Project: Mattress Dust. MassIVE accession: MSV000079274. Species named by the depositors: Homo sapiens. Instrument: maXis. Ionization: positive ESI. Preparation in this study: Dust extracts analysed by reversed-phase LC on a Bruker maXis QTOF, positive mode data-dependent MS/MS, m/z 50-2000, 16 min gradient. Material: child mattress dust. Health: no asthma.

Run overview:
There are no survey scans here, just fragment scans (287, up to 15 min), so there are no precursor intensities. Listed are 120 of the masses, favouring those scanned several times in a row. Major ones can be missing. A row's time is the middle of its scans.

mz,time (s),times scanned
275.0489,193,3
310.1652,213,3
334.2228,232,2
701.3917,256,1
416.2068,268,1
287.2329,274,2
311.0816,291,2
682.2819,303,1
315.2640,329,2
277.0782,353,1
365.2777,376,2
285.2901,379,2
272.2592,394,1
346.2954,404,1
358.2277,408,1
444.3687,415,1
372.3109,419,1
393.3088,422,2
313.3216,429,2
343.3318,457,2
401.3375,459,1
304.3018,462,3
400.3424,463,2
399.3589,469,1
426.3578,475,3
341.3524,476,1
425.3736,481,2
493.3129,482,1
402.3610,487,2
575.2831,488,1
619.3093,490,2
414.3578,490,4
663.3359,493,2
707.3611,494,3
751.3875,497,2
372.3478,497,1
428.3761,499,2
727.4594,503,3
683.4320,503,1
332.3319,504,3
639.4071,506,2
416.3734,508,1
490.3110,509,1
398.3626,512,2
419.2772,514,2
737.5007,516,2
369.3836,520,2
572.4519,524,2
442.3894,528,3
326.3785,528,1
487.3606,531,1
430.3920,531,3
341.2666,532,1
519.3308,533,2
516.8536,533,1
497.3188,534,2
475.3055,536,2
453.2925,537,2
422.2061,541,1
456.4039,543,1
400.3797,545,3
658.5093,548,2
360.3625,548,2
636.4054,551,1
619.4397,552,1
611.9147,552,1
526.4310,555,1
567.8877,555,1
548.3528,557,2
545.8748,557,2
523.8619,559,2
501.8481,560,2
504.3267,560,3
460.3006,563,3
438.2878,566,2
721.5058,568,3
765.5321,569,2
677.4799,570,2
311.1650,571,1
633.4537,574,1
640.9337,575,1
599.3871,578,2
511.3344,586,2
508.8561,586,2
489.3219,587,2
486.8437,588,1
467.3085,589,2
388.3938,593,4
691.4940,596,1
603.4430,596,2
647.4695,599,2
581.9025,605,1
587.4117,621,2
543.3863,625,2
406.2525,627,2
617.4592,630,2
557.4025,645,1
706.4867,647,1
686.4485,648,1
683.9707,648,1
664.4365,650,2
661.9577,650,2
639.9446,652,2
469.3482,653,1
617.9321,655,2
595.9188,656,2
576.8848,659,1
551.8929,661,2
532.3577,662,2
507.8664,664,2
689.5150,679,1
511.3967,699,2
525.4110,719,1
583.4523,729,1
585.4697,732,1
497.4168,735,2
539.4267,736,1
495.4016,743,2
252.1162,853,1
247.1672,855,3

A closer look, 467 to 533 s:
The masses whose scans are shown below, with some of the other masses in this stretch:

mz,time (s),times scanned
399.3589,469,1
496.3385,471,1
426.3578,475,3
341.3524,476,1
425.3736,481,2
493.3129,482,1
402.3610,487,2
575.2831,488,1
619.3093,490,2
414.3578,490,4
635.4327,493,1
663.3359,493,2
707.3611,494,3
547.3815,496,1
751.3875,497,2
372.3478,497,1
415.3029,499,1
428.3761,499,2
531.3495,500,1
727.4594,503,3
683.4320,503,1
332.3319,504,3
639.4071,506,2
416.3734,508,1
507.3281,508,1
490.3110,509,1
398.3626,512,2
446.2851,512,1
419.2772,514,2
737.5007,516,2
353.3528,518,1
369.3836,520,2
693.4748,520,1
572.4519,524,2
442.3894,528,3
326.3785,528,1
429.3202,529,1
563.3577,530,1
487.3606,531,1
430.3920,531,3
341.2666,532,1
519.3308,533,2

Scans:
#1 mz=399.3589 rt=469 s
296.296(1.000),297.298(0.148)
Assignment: [M+H]+ of C23H46N2O3; probably pendecamaine, CCCCCCCCCCCCCCCC(=O)NCCC[N+](C)(C)CC(=O)[O-] or a near isomer. Estimated probability 0.80. Likely class: Carboxylic acids and derivatives.
Peaks: 296.296 = C19H38NO+

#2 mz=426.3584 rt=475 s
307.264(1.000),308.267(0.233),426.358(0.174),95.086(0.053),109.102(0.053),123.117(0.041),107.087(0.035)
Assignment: By mass alone: 109.102 C8H13+, 95.086 C7H11+. No confident formula. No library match.

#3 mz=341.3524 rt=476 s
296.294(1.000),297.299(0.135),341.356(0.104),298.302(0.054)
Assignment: [M+H]+ of C21H44N2O; probably N-[3-(dimethylamino)propyl]hexadecanamide, CCCCCCCCCCCCCCCC(=O)NCCCN(C)C or a near isomer. Estimated probability 0.74. Likely class: Fatty Acyls.
Peaks: 296.294 = C19H38NO+ (loss of C2H7N); 341.356 = precursor

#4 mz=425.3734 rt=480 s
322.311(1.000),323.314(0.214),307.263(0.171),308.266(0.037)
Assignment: [M+H]+ of C25H48N2O3; a weak lead is CCCCCCCCC=CCCCCCCCC(=O)NCCC[N+](C)(C)CC(=O)[O-] or something close to it. Estimated probability 0.68.
Peaks: 307.263 = C20H35O2+; 322.311 = C21H40NO+

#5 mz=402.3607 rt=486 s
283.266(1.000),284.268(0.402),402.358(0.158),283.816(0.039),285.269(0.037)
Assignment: Best ion formula, uncertain: C23H48NO4+. Estimated probability 0.63.
Peaks: 283.266 = C18H35O2+; 402.358 = precursor
Possible structures for C23H48NO4 [M]+ (probability): 2-hexadecanoyloxyethyl-bis(2-hydroxyethyl)-methylazanium, CCCCCCCCCCCCCCCC(=O)OCC[N+](C)(CCO)CCO (0.47); none of these (0.53)

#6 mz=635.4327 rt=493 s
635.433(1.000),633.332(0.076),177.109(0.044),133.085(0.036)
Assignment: Best ion formula, uncertain: C31H64NaO11+. Another ion of the same compound would help confirm this.

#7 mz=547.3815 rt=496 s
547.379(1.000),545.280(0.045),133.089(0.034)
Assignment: Best ion formula, uncertain: C29H55O9+. Another ion of the same compound would help confirm this.

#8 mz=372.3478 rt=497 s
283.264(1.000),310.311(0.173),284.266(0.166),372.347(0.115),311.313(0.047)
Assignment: C22H46NO3+; most likely C22H45NO3 as [M+H]+. No structure assigned. Estimated probability 0.82.
Peaks: 283.264 = C18H35O2+ (loss of C4H11NO); 310.311 = C20H40NO+ (loss of C2H6O2); 372.347 = precursor
Possible structures for C22H46NO3 [M]+ (probability): 2-hexadecanoyloxyethyl-(2-hydroxyethyl)-dimethylazanium, CCCCCCCCCCCCCCCC(=O)OCC[N+](C)(C)CCO (0.11); none of these (0.89)

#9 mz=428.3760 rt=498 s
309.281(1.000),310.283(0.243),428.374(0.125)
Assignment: [M]+ of C25H50NO4; a weak lead is CCCCCCCCC=CCCCCCCCC(=O)OCC[N+](C)(CCO)CCO or something close to it. Estimated probability 0.59.
Peaks: 309.281 = C20H37O2+; 428.374 = precursor

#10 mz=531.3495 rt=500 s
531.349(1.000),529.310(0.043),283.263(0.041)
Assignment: Best ion formula, uncertain: C26H52NaO9+. A better scan would help confirm this.

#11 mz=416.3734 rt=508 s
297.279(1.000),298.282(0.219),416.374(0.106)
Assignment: Best ion formula, uncertain: C24H50NO4+. Estimated probability 0.75.
Peaks: 297.279 = C19H37O2+; 416.374 = precursor
Possible structures for C24H50NO4 [M]+ (probability): CCCCCCCCCCCCCCCCC(=O)OCC[N+](C)(CCO)CCO (in silico) (0.11); none of these (0.89)

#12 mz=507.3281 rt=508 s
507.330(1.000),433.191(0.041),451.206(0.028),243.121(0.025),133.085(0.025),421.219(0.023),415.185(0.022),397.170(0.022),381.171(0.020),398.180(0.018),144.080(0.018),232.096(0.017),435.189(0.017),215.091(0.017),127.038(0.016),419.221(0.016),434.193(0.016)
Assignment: Ion formula C29H47O7+; adduct and structure open. A better scan would help confirm this.

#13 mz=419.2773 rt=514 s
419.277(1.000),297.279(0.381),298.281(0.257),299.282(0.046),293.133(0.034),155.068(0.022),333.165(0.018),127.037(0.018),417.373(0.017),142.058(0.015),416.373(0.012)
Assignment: Best ion formula, uncertain: C23H40NaO5+. Another ion of the same compound would help confirm this. Estimated probability 0.73.
Peaks: 127.037 = C4H8NaO3+; 155.068 = C6H12NaO3+; 293.133 = C14H22NaO5+; 297.279 = C19H37O2+; 333.165 = C17H26NaO5+ (loss of C6H14); 419.277 = precursor

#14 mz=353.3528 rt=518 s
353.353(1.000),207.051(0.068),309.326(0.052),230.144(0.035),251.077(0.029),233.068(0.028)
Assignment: Best ion formula, uncertain: C22H45N2O+. A better scan would help confirm this.

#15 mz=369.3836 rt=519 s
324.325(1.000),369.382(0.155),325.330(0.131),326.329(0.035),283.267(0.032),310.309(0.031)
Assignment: [M+H]+ of C23H48N2O; probably Stearamidopropyl dimethylamine, CCCCCCCCCCCCCCCCCC(=O)NCCCN(C)C or a near isomer. Estimated probability 0.80. Likely class: Fatty Acyls.
Peaks: 324.325 = C21H42NO+ (loss of C2H7N); 369.382 = precursor

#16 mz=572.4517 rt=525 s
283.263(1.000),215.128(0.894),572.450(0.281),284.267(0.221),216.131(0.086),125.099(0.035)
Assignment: Best ion formula, uncertain: C32H62NO7+. Estimated probability 0.67.
Peaks: 215.128 = C11H19O4+; 283.263 = C18H35O2+; 572.450 = precursor
Possible structures for C32H62NO7 [M]+ (probability): CCCCCCCCCCCCCCCC(=O)OCC[N+](C)(CCO)CCOC(=O)CCCCCCCC(=O)O (in silico) (0.14); none of these (0.86)

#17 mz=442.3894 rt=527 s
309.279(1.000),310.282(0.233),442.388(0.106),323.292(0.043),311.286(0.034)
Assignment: Best ion formula, uncertain: C26H52NO4+. A better scan would help confirm this. Estimated probability 0.87.
Peaks: 309.279 = C20H37O2+; 323.292 = C21H39O2+; 442.388 = precursor

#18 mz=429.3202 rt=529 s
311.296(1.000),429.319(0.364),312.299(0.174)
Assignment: [M+Na]+ of C22H46O6; a weak lead is Laureth-5, CCCCCCCCCCCCOCCOCCOCCOCCOCCO or something close to it. Estimated probability 0.70. Likely class: Organooxygen compounds. Another ion of the same compound would help confirm this.
Peaks: 311.296 = C20H39O2+; 429.319 = precursor

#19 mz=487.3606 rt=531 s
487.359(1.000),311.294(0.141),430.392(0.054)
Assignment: C25H52NaO7+; most likely C25H52O7 as [M+Na]+. No structure assigned. Another ion of the same compound would help confirm this. Estimated probability 0.73.
Peaks: 311.294 = C20H39O2+; 487.359 = precursor

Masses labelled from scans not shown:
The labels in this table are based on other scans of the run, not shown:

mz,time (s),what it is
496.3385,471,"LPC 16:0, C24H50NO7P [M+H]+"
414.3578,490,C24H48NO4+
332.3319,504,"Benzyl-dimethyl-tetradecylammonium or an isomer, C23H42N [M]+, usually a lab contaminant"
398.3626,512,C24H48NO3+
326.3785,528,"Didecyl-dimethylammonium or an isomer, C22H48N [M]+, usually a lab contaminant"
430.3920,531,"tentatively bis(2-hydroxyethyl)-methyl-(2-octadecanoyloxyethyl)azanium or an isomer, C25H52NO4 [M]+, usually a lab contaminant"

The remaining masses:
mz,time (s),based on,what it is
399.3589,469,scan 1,"likely pendecamaine or an isomer, C23H46N2O3 [M+H]+, usually a lab contaminant"
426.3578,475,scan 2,not assigned
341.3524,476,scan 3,"likely N-[3-(dimethylamino)propyl]hexadecanamide or an isomer, C21H44N2O [M+H]+, usually a lab contaminant"
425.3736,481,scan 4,"tentatively CCCCCCCCC=CCCCCCCCC(=O)NCCC[N+](C)(C)CC(=O)[O-] or an isomer, C25H48N2O3 [M+H]+, usually a lab contaminant"
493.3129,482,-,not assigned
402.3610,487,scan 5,tentatively C23H48NO4+
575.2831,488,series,"probably an ethoxylated polymer, in a series 44.026 Da apart in neutral mass"
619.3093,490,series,"probably an ethoxylated polymer, in a series 44.026 Da apart in neutral mass"
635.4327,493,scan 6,tentatively C31H64NaO11+
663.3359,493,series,"probably an ethoxylated polymer, in a series 44.026 Da apart in neutral mass"
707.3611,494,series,"probably an ethoxylated polymer, in a series 44.026 Da apart in neutral mass"
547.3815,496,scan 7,tentatively C29H55O9+
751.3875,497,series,"probably an ethoxylated polymer, in a series 44.026 Da apart in neutral mass"
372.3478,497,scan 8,probably C22H45NO3 [M+H]+
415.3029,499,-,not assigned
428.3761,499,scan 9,"tentatively CCCCCCCCC=CCCCCCCCC(=O)OCC[N+](C)(CCO)CCO or an isomer, C25H50NO4 [M]+, usually a lab contaminant"
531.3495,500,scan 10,tentatively C26H52NaO9+
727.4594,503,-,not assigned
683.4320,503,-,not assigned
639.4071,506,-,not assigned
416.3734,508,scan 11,tentatively C24H50NO4+
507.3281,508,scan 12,probably C29H47O7+
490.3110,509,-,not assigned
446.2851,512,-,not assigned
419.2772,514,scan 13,tentatively C23H40NaO5+
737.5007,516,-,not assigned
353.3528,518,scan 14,tentatively C22H45N2O+
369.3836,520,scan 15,"likely Stearamidopropyl dimethylamine or an isomer, C23H48N2O [M+H]+, usually a lab contaminant"
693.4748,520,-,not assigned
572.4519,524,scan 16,tentatively C32H62NO7+
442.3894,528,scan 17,tentatively C26H52NO4+
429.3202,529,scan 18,"tentatively Laureth-5 or an isomer, C22H46O6 [M+Na]+, usually a lab contaminant"
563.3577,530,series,"probably an ethoxylated polymer, in a series 44.026 Da apart in neutral mass"
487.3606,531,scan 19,probably C25H52O7 [M+Na]+
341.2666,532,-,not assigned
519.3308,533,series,"probably an ethoxylated polymer, in a series 44.026 Da apart in neutral mass"